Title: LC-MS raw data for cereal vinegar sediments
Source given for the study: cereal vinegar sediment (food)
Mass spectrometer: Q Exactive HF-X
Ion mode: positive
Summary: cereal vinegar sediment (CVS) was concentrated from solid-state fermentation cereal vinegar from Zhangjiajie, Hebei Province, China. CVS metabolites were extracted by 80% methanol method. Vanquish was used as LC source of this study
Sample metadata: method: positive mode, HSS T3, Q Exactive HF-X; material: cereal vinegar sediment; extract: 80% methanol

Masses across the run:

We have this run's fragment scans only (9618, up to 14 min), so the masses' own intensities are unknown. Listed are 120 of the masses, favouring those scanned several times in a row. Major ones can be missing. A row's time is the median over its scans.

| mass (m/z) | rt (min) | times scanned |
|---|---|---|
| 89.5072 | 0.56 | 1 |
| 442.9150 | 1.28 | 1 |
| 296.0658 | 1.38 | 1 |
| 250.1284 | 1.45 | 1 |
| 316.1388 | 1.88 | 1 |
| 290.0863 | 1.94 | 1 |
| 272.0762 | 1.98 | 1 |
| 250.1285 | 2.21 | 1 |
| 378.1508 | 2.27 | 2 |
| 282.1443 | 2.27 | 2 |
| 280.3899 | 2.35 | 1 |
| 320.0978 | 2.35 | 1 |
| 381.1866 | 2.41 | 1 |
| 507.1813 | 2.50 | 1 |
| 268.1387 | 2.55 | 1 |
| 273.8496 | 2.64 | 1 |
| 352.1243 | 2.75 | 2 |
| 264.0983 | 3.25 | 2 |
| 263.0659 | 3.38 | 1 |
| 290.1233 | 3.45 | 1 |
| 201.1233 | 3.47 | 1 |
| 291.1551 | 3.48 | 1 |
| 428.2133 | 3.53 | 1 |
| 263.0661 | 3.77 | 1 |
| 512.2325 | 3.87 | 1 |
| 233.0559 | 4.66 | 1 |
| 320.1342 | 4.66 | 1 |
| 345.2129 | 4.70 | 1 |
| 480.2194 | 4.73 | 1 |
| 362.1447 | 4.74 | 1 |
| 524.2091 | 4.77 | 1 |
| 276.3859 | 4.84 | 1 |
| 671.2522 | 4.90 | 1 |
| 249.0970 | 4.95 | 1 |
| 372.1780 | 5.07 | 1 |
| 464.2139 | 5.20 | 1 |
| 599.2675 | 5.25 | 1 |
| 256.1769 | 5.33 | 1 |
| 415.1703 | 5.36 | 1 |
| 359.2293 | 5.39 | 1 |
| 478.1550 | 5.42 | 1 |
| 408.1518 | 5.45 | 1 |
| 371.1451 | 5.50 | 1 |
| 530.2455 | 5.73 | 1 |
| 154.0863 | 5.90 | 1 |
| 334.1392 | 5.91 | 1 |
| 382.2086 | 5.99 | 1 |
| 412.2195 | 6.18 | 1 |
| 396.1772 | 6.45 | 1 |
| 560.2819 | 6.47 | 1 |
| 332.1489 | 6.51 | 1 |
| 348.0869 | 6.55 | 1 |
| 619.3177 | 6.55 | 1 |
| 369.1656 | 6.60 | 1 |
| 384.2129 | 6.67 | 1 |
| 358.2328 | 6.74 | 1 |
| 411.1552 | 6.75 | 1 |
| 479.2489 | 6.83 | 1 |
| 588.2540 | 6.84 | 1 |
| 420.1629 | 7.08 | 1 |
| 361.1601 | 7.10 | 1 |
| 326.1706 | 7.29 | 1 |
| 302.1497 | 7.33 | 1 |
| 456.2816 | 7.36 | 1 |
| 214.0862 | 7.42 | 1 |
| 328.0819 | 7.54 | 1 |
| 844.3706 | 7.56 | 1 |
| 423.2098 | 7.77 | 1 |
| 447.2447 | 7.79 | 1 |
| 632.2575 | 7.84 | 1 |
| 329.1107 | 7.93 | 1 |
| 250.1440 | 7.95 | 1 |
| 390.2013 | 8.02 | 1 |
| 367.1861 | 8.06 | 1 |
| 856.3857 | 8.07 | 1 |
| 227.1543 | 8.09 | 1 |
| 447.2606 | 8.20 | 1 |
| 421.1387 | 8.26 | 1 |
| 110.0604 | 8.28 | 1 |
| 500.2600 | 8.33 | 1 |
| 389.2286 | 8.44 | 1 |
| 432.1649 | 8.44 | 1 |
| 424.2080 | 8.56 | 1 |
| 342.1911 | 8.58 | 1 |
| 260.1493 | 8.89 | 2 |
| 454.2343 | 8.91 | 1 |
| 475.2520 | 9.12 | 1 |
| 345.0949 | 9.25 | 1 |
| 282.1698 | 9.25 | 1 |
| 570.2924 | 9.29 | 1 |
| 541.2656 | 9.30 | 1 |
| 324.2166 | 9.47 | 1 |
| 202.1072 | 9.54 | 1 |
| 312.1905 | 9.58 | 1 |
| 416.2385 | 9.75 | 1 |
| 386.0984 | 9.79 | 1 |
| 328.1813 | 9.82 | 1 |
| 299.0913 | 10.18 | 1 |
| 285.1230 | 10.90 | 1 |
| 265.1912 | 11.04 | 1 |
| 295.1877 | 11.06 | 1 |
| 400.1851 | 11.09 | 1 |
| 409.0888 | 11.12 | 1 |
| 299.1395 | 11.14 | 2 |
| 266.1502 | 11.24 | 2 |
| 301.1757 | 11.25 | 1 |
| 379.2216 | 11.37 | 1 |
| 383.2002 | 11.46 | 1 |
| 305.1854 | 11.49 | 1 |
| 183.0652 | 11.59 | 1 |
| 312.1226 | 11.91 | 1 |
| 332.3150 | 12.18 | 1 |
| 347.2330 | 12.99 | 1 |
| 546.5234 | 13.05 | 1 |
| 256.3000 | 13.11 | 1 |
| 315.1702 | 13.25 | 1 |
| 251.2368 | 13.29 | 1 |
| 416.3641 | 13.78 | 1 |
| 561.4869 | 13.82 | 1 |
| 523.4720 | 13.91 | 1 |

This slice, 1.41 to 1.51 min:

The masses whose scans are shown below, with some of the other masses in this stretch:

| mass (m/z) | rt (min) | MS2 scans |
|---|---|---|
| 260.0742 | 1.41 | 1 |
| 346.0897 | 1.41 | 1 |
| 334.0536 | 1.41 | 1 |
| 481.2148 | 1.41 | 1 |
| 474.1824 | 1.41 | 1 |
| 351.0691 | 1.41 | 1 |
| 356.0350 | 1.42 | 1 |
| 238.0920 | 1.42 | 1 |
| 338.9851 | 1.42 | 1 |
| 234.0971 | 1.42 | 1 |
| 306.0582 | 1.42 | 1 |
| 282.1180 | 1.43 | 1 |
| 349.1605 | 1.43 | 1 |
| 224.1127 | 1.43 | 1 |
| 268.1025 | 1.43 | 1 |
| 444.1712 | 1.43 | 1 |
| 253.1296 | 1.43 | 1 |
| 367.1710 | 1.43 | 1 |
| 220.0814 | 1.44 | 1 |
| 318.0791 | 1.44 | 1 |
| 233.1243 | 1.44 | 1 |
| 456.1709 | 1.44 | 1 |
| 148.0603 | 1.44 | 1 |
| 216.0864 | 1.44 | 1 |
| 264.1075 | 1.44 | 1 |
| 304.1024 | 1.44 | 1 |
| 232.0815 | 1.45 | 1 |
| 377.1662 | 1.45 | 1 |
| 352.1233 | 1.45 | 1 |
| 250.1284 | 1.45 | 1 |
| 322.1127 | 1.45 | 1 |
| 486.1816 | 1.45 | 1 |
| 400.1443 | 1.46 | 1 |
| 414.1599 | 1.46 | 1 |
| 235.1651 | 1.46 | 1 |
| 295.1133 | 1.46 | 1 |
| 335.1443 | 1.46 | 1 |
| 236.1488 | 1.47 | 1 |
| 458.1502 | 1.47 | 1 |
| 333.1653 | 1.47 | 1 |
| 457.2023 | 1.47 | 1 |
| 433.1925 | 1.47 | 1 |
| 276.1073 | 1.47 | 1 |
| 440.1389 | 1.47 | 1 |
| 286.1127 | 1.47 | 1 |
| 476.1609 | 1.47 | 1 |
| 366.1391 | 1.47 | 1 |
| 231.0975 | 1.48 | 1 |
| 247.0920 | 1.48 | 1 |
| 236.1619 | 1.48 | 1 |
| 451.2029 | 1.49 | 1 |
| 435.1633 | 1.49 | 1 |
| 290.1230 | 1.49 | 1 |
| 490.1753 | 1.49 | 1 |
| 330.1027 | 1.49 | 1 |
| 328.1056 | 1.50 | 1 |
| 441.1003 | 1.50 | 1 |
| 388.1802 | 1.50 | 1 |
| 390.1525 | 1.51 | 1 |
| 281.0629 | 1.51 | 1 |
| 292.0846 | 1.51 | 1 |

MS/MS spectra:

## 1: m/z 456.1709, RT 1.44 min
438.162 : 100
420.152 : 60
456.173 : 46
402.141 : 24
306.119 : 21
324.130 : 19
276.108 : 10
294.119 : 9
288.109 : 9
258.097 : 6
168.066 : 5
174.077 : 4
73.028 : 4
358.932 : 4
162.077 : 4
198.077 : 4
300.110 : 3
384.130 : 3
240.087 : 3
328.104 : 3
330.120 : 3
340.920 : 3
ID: Ion formula C17H30NO13+; adduct and structure open. (p = 0.98).
Peaks:
73.028 = C3H5O2+
168.066 = C8H10NO3+
174.077 = C7H12NO4+
258.097 = C11H16NO6+
276.108 = C11H18NO7+
288.109 = C12H18NO7+
294.119 = C11H20NO8+
306.119 = C12H20NO8+
324.130 = C12H22NO9+
402.141 = C17H24NO10+ (3 H2O lost)
420.152 = C17H26NO11+ (2 H2O lost)
438.162 = C17H28NO12+ (H2O lost)
456.173 = precursor

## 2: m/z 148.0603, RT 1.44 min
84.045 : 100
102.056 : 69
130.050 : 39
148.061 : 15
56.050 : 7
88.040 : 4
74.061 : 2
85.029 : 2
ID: C5H9NO4, seen as [M+H]+. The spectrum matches glutamic acid, OC(=O)C(N)CCC(=O)O (MSI level 2).
Peaks:
56.050 = C3H6N+ (C2H4O4 lost)
84.045 = C4H6NO+ (CH2O2 + H2O lost)
85.029 = C4H5O2+ (CH5NO2 lost)
102.056 = C4H8NO2+ (CH2O2 lost)
130.050 = C5H8NO3+ (H2O lost)
148.061 = precursor

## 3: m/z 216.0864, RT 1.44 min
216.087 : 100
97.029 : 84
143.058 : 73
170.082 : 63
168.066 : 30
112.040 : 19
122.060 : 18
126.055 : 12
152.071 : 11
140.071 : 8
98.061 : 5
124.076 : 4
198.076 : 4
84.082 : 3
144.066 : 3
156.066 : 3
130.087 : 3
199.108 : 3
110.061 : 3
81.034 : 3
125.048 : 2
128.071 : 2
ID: Ion formula C9H14NO5+; adduct and structure open. (p = 0.98).
Peaks:
84.082 = C5H10N+
97.029 = C5H5O2+
98.061 = C5H8NO+
112.040 = C5H6NO2+
122.060 = C7H8NO+ (C2H6O4 lost)
124.076 = C7H10NO+ (C2H4O4 lost)
126.055 = C6H8NO2+ (C3H6O3 lost)
140.071 = C7H10NO2+ (C2H4O3 lost)
152.071 = C8H10NO2+ (CH2O2 + H2O lost)
168.066 = C8H10NO3+ (CH4O2 lost)
170.082 = C8H12NO3+ (CH2O2 lost)
198.076 = C9H12NO4+ (H2O lost)
216.087 = precursor

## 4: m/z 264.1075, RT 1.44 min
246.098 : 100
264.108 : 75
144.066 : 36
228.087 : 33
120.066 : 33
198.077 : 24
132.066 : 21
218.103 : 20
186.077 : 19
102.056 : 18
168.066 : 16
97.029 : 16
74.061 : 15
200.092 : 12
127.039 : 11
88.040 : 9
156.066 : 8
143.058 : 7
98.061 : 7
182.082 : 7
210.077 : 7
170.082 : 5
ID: Ion formula C10H18NO7+; adduct and structure open. (p = 1.00).
Peaks:
74.061 = C3H8NO+
88.040 = C3H6NO2+
97.029 = C5H5O2+
98.061 = C5H8NO+
102.056 = C4H8NO2+
120.066 = C4H10NO3+
127.039 = C6H7O3+
132.066 = C5H10NO3+
144.066 = C6H10NO3+
156.066 = C7H10NO3+
168.066 = C8H10NO3+
170.082 = C8H12NO3+ (C2H6O4 lost)
182.082 = C9H12NO3+
186.077 = C8H12NO4+ (C2H6O3 lost)
198.077 = C9H12NO4+
200.092 = C9H14NO4+ (CH2O2 + H2O lost)
210.077 = C10H12NO4+ (3 H2O lost)
218.103 = C9H16NO5+ (CH2O2 lost)
228.087 = C10H14NO5+ (2 H2O lost)
246.098 = C10H16NO6+ (H2O lost)
264.108 = precursor

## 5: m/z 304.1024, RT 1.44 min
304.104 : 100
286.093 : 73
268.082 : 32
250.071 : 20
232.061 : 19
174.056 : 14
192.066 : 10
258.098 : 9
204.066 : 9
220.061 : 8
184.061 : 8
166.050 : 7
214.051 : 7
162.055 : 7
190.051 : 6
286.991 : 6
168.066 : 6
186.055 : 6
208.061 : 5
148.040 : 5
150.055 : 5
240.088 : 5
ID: Ion formula C12H18NO8+; adduct and structure open. (p = 1.00).
Peaks:
148.040 = C8H6NO2+
150.055 = C8H8NO2+
162.055 = C9H8NO2+
166.050 = C8H8NO3+
168.066 = C8H10NO3+
174.056 = C10H8NO2+
184.061 = C8H10NO4+
186.055 = C11H8NO2+
190.051 = C10H8NO3+
192.066 = C10H10NO3+
204.066 = C11H10NO3+
208.061 = C10H10NO4+
214.051 = C12H8NO3+
220.061 = C11H10NO4+
232.061 = C12H10NO4+
240.088 = C11H14NO5+ (CH2O2 + H2O lost)
250.071 = C12H12NO5+ (3 H2O lost)
258.098 = C11H16NO6+ (CH2O2 lost)
268.082 = C12H14NO6+ (2 H2O lost)
286.093 = C12H16NO7+ (H2O lost)
304.104 = precursor

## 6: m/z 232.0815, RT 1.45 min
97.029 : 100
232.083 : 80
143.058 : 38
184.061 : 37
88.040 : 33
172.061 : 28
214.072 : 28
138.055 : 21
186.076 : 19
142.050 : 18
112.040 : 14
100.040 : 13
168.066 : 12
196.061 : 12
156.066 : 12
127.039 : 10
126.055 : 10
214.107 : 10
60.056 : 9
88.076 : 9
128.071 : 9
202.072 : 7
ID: Ion formula C9H14NO6+; adduct and structure open. (p = 1.00).
Peaks:
88.040 = C3H6NO2+
88.076 = C4H10NO+
97.029 = C5H5O2+
100.040 = C4H6NO2+
112.040 = C5H6NO2+
126.055 = C6H8NO2+
127.039 = C6H7O3+
128.071 = C6H10NO2+
138.055 = C7H8NO2+ (C2H6O4 lost)
142.050 = C6H8NO3+ (C3H6O3 lost)
156.066 = C7H10NO3+ (C2H4O3 lost)
168.066 = C8H10NO3+ (CH2O2 + H2O lost)
172.061 = C7H10NO4+ (C2H4O2 lost)
184.061 = C8H10NO4+ (CH4O2 lost)
186.076 = C8H12NO4+ (CH2O2 lost)
196.061 = C9H10NO4+ (2 H2O lost)
202.072 = C8H12NO5+ (CH2O lost)
214.072 = C9H12NO5+ (H2O lost)
232.083 = precursor

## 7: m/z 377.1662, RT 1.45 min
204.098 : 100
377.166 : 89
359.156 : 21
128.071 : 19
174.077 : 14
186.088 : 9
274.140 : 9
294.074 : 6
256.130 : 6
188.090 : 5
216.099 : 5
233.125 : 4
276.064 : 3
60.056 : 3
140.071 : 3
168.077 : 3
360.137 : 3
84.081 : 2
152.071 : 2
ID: C14H25N4O8+; most likely C14H24N4O8 as [M+H]+. No structure assigned. (p = 0.91).
Peaks:
128.071 = C6H10NO2+
174.077 = C7H12NO4+
186.088 = C7H12N3O3+
204.098 = C7H14N3O4+
216.099 = C8H14N3O4+
233.125 = C8H17N4O4+
256.130 = C11H18N3O4+
274.140 = C11H20N3O5+
377.166 = precursor

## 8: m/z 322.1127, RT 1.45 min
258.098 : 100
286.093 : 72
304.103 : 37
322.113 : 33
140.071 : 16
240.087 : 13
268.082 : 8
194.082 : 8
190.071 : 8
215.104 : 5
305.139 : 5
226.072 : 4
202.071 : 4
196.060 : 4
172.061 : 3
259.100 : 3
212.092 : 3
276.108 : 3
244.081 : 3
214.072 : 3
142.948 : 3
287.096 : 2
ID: Ion formula C12H20NO9+; adduct and structure open. (p = 1.00).
Peaks:
140.071 = C7H10NO2+
190.071 = C7H12NO5+
194.082 = C10H12NO3+
202.071 = C8H12NO5+
226.072 = C10H12NO5+
240.087 = C11H14NO5+
258.098 = C11H16NO6+ (CH2O2 + H2O lost)
268.082 = C12H14NO6+ (3 H2O lost)
286.093 = C12H16NO7+ (2 H2O lost)
304.103 = C12H18NO8+ (H2O lost)
322.113 = precursor

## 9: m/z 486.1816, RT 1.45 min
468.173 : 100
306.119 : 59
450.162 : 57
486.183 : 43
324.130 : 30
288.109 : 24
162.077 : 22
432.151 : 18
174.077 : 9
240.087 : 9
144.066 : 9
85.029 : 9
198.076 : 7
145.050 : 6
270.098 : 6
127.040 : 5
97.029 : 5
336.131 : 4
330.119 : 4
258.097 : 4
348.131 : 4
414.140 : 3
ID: Ion formula C18H32NO14+; adduct and structure open. (p = 0.99).
Peaks:
85.029 = C4H5O2+
97.029 = C5H5O2+
127.040 = C6H7O3+
144.066 = C6H10NO3+
145.050 = C6H9O4+
162.077 = C6H12NO4+
174.077 = C7H12NO4+
198.076 = C9H12NO4+
240.087 = C11H14NO5+
288.109 = C12H18NO7+
306.119 = C12H20NO8+
324.130 = C12H22NO9+
336.131 = C13H22NO9+
432.151 = C18H26NO11+ (3 H2O lost)
450.162 = C18H28NO12+ (2 H2O lost)
468.173 = C18H30NO13+ (H2O lost)
486.183 = precursor

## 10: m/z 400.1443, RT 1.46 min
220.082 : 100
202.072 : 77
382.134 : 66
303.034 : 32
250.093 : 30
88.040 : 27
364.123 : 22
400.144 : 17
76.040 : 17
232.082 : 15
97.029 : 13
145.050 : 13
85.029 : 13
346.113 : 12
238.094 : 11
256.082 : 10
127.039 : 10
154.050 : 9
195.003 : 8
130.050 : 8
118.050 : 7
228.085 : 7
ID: C14H26NO12+; most likely C14H25NO12 as [M+H]+. No structure assigned. (p = 0.98).
Peaks:
76.040 = C2H6NO2+
85.029 = C4H5O2+
88.040 = C3H6NO2+
97.029 = C5H5O2+
118.050 = C4H8NO3+
127.039 = C6H7O3+
130.050 = C5H8NO3+
145.050 = C6H9O4+
154.050 = C7H8NO3+
202.072 = C8H12NO5+
220.082 = C8H14NO6+
232.082 = C9H14NO6+
238.094 = C8H16NO7+
250.093 = C9H16NO7+
256.082 = C11H14NO6+
400.144 = precursor

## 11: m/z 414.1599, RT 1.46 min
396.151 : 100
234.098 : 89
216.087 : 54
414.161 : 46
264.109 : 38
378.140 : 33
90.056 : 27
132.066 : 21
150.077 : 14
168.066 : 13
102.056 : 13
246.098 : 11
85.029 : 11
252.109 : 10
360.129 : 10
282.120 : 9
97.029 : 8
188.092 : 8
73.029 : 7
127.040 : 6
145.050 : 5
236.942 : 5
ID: C15H28NO12+; most likely C15H27NO12 as [M+H]+. No structure assigned. (p = 0.97).
Peaks:
73.029 = C3H5O2+
85.029 = C4H5O2+
90.056 = C3H8NO2+
97.029 = C5H5O2+
102.056 = C4H8NO2+
127.040 = C6H7O3+
132.066 = C5H10NO3+
145.050 = C6H9O4+
150.077 = C5H12NO4+
168.066 = C8H10NO3+
188.092 = C8H14NO4+
216.087 = C9H14NO5+
234.098 = C9H16NO6+
246.098 = C10H16NO6+
252.109 = C9H18NO7+
264.109 = C10H18NO7+
282.120 = C10H20NO8+
378.140 = C15H24NO10+ (2 H2O lost)
396.151 = C15H26NO11+ (H2O lost)
414.161 = precursor

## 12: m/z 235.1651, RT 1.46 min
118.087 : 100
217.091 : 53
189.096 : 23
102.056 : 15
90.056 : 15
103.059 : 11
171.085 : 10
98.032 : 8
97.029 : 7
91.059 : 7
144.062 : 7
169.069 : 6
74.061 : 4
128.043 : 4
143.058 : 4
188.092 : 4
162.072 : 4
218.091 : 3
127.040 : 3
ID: Ion formula C10H23N2O4+; adduct and structure open. (p = 0.97).
Peaks:
74.061 = C3H8NO+
90.056 = C3H8NO2+
97.029 = C5H5O2+
102.056 = C4H8NO2+
118.087 = C5H12NO2+

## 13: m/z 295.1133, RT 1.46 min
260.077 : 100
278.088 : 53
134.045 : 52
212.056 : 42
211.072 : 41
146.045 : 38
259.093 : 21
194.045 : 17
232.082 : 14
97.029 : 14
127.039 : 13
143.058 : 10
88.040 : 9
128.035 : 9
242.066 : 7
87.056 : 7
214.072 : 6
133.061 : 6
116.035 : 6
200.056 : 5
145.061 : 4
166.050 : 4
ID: C10H19N2O8+; most likely C10H18N2O8 as [M+H]+. No structure assigned. (p = 0.97). Class: Carboxylic acids and derivatives.
Peaks:
87.056 = C3H7N2O+
88.040 = C3H6NO2+
97.029 = C5H5O2+
116.035 = C4H6NO3+
127.039 = C6H7O3+
128.035 = C5H6NO3+
133.061 = C4H9N2O3+
134.045 = C4H8NO4+
145.061 = C5H9N2O3+
146.045 = C5H8NO4+
166.050 = C8H8NO3+
194.045 = C9H8NO4+
200.056 = C8H10NO5+
211.072 = C9H11N2O4+
212.056 = C9H10NO5+
214.072 = C9H12NO5+
232.082 = C9H14NO6+ (CH5NO2 lost)
242.066 = C10H12NO6+ (2 H2O + NH3 lost)
259.093 = C10H15N2O6+ (2 H2O lost)
260.077 = C10H14NO7+ (H2O + NH3 lost)
278.088 = C10H16NO8+ (NH3 lost)
Possible structures for C10H18N2O8 [M+H]+ (probability):
Fructose-asparagine, NC(=O)CC(NCC(=O)C(O)C(O)C(O)CO)C(=O)O: 0.11
not listed: 0.89

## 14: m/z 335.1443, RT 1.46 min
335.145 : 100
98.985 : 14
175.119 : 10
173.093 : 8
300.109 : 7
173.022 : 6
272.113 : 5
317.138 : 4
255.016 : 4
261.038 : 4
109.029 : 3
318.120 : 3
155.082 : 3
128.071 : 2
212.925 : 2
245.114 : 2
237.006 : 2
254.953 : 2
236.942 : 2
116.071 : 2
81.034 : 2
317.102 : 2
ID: Tentative composition C13H23N2O8+. Another ion of the same compound would help confirm this.

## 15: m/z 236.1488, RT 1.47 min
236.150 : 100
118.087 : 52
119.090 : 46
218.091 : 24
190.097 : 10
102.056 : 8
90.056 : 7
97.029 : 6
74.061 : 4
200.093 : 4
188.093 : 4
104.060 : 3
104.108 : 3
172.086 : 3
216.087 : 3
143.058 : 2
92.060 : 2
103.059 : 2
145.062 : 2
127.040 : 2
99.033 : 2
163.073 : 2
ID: Low-mass fragments fit 118.087 C5H12NO2+, 104.108 C5H14NO+, 102.056 C4H8NO2+, 90.056 C3H8NO2+, 74.061 C3H8NO+. No formula scored well. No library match.

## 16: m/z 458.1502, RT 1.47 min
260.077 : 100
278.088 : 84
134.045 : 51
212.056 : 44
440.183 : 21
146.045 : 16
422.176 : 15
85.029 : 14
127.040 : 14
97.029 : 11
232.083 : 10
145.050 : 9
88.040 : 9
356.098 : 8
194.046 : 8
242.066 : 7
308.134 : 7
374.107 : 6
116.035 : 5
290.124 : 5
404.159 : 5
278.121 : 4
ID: C16H28NO14+; most likely C16H27NO14 as [M+H]+. No structure assigned. (p = 1.00).
Peaks:
85.029 = C4H5O2+
88.040 = C3H6NO2+
97.029 = C5H5O2+
116.035 = C4H6NO3+
127.040 = C6H7O3+
134.045 = C4H8NO4+
145.050 = C6H9O4+
146.045 = C5H8NO4+
194.046 = C9H8NO4+
212.056 = C9H10NO5+
232.083 = C9H14NO6+
242.066 = C10H12NO6+
260.077 = C10H14NO7+
278.088 = C10H16NO8+
290.124 = C12H20NO7+
356.098 = C15H18NO9+

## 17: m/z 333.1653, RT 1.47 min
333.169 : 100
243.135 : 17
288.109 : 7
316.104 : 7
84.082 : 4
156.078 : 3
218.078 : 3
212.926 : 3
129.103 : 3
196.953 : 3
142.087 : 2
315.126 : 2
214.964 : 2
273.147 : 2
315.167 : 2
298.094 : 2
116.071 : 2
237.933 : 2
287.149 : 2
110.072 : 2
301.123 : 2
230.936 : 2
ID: Neutral losses: C2H7N to 288.109. Low-mass fragments fit 156.078 C6H10N3O2+, 142.087 C7H12NO2+, 129.103 C6H13N2O+, 116.071 C5H10NO2+, 110.072 C5H8N3+, 84.082 C5H10N+. Commonly read as 84.082 (lysine or pipecolate immonium), though other structures fit. No formula scored well. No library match.

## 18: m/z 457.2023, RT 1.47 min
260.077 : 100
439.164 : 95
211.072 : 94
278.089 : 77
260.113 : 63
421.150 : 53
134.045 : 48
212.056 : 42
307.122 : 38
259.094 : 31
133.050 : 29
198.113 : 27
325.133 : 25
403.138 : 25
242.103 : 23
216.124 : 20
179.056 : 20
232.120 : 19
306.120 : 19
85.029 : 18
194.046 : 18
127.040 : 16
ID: Low-mass fragments fit 127.040 C6H7O3+, 85.029 C4H5O2+. No formula scored well. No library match.

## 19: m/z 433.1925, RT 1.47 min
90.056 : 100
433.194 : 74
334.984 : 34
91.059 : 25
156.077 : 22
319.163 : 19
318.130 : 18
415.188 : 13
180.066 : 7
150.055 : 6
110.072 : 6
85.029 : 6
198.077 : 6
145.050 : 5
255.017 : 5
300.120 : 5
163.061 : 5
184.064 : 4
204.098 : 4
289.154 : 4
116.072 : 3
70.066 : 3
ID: Tentative composition C17H29N4O9+. Another ion of the same compound would help confirm this. (p = 0.83).
Peaks:
85.029 = C4H5O2+
90.056 = C3H8NO2+
110.072 = C5H8N3+
145.050 = C6H9O4+
150.055 = C8H8NO2+
156.077 = C6H10N3O2+
163.061 = C6H11O5+
180.066 = C9H10NO3+
198.077 = C9H12NO4+
300.120 = C12H18N3O6+
318.130 = C12H20N3O7+
319.163 = C12H23N4O6+
433.194 = precursor

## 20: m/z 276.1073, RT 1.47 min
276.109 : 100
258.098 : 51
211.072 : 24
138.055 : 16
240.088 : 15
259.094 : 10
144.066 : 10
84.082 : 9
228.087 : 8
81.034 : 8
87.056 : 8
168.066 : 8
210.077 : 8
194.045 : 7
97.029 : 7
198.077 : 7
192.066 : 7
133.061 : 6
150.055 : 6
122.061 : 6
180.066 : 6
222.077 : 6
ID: Tentative composition C11H18NO7+. Another ion of the same compound would help confirm this. (p = 0.78).
Peaks:
81.034 = C5H5O+
84.082 = C5H10N+
97.029 = C5H5O2+
122.061 = C7H8NO+
138.055 = C7H8NO2+
144.066 = C6H10NO3+
150.055 = C8H8NO2+
168.066 = C8H10NO3+
180.066 = C9H10NO3+
192.066 = C10H10NO3+
194.045 = C9H8NO4+
198.077 = C9H12NO4+ (C2H6O3 lost)
210.077 = C10H12NO4+
222.077 = C11H12NO4+ (3 H2O lost)
228.087 = C10H14NO5+ (CH4O2 lost)
240.088 = C11H14NO5+ (2 H2O lost)
258.098 = C11H16NO6+ (H2O lost)
276.109 = precursor

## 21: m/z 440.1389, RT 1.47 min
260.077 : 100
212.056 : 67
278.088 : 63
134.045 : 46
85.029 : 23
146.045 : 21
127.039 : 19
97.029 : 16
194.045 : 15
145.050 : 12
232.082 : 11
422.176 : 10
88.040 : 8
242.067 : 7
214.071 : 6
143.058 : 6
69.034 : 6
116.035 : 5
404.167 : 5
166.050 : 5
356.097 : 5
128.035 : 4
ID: Elutes with scan 16, and the two masses fit one molecule, C16H27NO14, as [M+H]+ there and [M+H-H2O]+ here. That would make the ion C16H26NO13+.
Peaks:
69.034 = C4H5O+
85.029 = C4H5O2+
88.040 = C3H6NO2+
97.029 = C5H5O2+
116.035 = C4H6NO3+
127.039 = C6H7O3+
128.035 = C5H6NO3+
134.045 = C4H8NO4+
145.050 = C6H9O4+
146.045 = C5H8NO4+
166.050 = C8H8NO3+
194.045 = C9H8NO4+
212.056 = C9H10NO5+
214.071 = C9H12NO5+
232.082 = C9H14NO6+
242.067 = C10H12NO6+
260.077 = C10H14NO7+
278.088 = C10H16NO8+

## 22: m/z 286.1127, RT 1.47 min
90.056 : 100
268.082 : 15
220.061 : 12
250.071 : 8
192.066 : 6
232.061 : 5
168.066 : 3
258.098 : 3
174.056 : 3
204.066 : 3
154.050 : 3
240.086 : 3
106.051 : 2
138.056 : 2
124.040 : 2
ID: Tentative composition C9H20NO9+. Another ion of the same compound would help confirm this. (p = 0.80).
Peaks:
90.056 = C3H8NO2+

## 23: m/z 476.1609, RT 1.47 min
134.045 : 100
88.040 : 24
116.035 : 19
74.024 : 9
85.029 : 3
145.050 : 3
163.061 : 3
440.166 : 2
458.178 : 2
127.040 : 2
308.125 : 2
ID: Ion formula C16H30NO15+; adduct and structure open. Another ion of the same compound would help confirm this. (p = 0.94).
Peaks:
74.024 = C2H4NO2+
88.040 = C3H6NO2+
116.035 = C4H6NO3+
134.045 = C4H8NO4+

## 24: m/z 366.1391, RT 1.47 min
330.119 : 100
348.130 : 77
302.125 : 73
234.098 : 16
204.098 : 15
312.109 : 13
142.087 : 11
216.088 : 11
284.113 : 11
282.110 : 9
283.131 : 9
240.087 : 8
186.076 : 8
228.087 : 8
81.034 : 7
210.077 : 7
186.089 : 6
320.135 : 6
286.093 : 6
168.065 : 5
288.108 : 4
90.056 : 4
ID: Neutral losses: H2O to 348.130, 2 H2O to 330.119, CH2O2 + H2O to 302.125, C5H8O4 to 234.098. Low-mass fragments fit 142.087 C7H12NO2+, 81.034 C5H5O+. No formula scored well. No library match.

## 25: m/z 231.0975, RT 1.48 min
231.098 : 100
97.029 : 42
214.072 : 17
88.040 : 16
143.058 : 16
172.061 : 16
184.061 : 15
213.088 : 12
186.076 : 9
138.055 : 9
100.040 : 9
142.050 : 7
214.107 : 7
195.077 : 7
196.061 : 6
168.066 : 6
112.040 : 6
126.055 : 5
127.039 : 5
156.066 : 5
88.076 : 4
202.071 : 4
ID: Ion formula C9H15N2O5+; adduct and structure open. (p = 0.99).
Peaks:
88.040 = C3H6NO2+
88.076 = C4H10NO+
97.029 = C5H5O2+
100.040 = C4H6NO2+
112.040 = C5H6NO2+
126.055 = C6H8NO2+
127.039 = C6H7O3+
138.055 = C7H8NO2+ (C2H7NO3 lost)
142.050 = C6H8NO3+ (C3H7NO2 lost)
156.066 = C7H10NO3+ (C2H5NO2 lost)
168.066 = C8H10NO3+ (CH5NO2 lost)
172.061 = C7H10NO4+ (C2H5NO lost)
184.061 = C8H10NO4+ (CH5NO lost)
186.076 = C8H12NO4+ (CH3NO lost)
195.077 = C9H11N2O3+ (2 H2O lost)
196.061 = C9H10NO4+ (H2O + NH3 lost)
202.071 = C8H12NO5+ (CH3N lost)
213.088 = C9H13N2O4+ (H2O lost)
214.072 = C9H12NO5+ (NH3 lost)
231.098 = precursor

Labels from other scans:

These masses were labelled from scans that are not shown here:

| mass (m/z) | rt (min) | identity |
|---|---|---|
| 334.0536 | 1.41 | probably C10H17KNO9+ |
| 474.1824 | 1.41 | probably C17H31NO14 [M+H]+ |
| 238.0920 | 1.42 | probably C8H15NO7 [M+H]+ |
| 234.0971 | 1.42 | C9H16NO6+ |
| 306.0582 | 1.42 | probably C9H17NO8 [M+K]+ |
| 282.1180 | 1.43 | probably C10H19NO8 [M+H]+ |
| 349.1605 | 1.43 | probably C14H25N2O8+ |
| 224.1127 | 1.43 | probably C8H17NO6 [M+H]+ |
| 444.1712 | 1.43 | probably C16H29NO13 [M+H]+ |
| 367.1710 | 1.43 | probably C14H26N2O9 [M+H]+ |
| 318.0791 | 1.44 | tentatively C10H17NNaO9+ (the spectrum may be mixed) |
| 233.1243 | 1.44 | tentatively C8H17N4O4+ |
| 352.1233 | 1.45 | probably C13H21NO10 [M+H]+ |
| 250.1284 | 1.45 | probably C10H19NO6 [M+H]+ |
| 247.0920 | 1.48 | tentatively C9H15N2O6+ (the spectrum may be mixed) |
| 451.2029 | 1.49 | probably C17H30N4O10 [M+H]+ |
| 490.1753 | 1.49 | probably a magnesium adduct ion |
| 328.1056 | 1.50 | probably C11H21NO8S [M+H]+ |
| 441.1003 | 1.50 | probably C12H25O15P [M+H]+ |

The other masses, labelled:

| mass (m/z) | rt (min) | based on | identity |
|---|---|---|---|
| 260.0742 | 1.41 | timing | probably [M+Na]+ of the molecule that gives 238.0920 (C8H15NO7) |
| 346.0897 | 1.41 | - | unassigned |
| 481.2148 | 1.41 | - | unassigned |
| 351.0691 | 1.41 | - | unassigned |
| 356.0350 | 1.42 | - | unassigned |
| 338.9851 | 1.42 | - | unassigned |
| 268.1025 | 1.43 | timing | probably [M+H]+ of the molecule that gives 306.0582 (C9H17NO8) |
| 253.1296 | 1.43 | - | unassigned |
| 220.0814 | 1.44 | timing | probably [M+H-H2O]+ of the molecule that gives 238.0920 (C8H15NO7) |
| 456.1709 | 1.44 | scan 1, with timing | probably [M+H-H2O]+ of the molecule that gives 474.1824 (C17H31NO14) |
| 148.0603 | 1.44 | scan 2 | putatively glutamic acid, C5H9NO4 [M+H]+ |
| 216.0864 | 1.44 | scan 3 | C9H14NO5+ |
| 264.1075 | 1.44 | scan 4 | C10H18NO7+ |
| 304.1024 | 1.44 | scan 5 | C12H18NO8+ |
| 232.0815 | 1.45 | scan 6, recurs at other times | C9H14NO6+ (perhaps background, or a peak's tail) |
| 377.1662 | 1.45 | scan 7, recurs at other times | probably C14H24N4O8 [M+H]+ (perhaps background, or a peak's tail) |
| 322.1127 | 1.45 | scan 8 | C12H20NO9+ |
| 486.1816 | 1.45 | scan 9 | C18H32NO14+ |
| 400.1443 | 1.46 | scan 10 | probably C14H25NO12 [M+H]+ |
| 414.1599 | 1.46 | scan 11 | probably C15H27NO12 [M+H]+ |
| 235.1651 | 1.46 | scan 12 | C10H23N2O4+ |
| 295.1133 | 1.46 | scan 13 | probably C10H18N2O8 [M+H]+ |
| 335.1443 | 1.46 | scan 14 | tentatively C13H23N2O8+ |
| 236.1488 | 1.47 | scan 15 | unassigned |
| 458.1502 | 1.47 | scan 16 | probably C16H27NO14 [M+H]+ |
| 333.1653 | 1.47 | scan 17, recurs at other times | unassigned (perhaps background, or a peak's tail) |
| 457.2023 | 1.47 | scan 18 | unassigned |
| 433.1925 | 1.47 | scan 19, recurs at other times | tentatively C17H29N4O9+ (perhaps background, or a peak's tail) |
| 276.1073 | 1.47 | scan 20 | tentatively C11H18NO7+ |
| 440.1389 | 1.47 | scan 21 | probably C16H26NO13+ |
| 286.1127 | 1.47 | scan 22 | tentatively C9H20NO9+ |
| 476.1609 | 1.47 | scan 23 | probably C16H30NO15+ |
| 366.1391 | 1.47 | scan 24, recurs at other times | unassigned (perhaps background, or a peak's tail) |
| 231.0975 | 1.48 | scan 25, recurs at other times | C9H15N2O5+ (perhaps background, or a peak's tail) |
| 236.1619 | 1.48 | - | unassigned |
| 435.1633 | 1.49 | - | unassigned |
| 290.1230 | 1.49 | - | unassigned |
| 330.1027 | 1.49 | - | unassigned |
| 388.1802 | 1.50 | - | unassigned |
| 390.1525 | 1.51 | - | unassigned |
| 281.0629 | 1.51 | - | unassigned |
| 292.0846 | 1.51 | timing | probably [M+H-2H2O]+ of the molecule that gives 328.1056 (C11H21NO8S) |

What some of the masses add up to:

- At 1.41 min, 2 masses probably come from one molecule, C17H31NO14: 474.1824 [M+H]+ and 456.1709 [M+H-H2O]+.
- At 1.42 min, 3 masses probably come from one molecule, C8H15NO7: 238.0920 [M+H]+, 260.0742 [M+Na]+ and 220.0814 [M+H-H2O]+.
- At 1.42 min, 2 masses probably come from one molecule, C9H17NO8: 306.0582 [M+K]+ and 268.1025 [M+H]+.
- At 1.50 min, 2 masses probably come from one molecule, C11H21NO8S: 328.1056 [M+H]+ and 292.0846 [M+H-2H2O]+.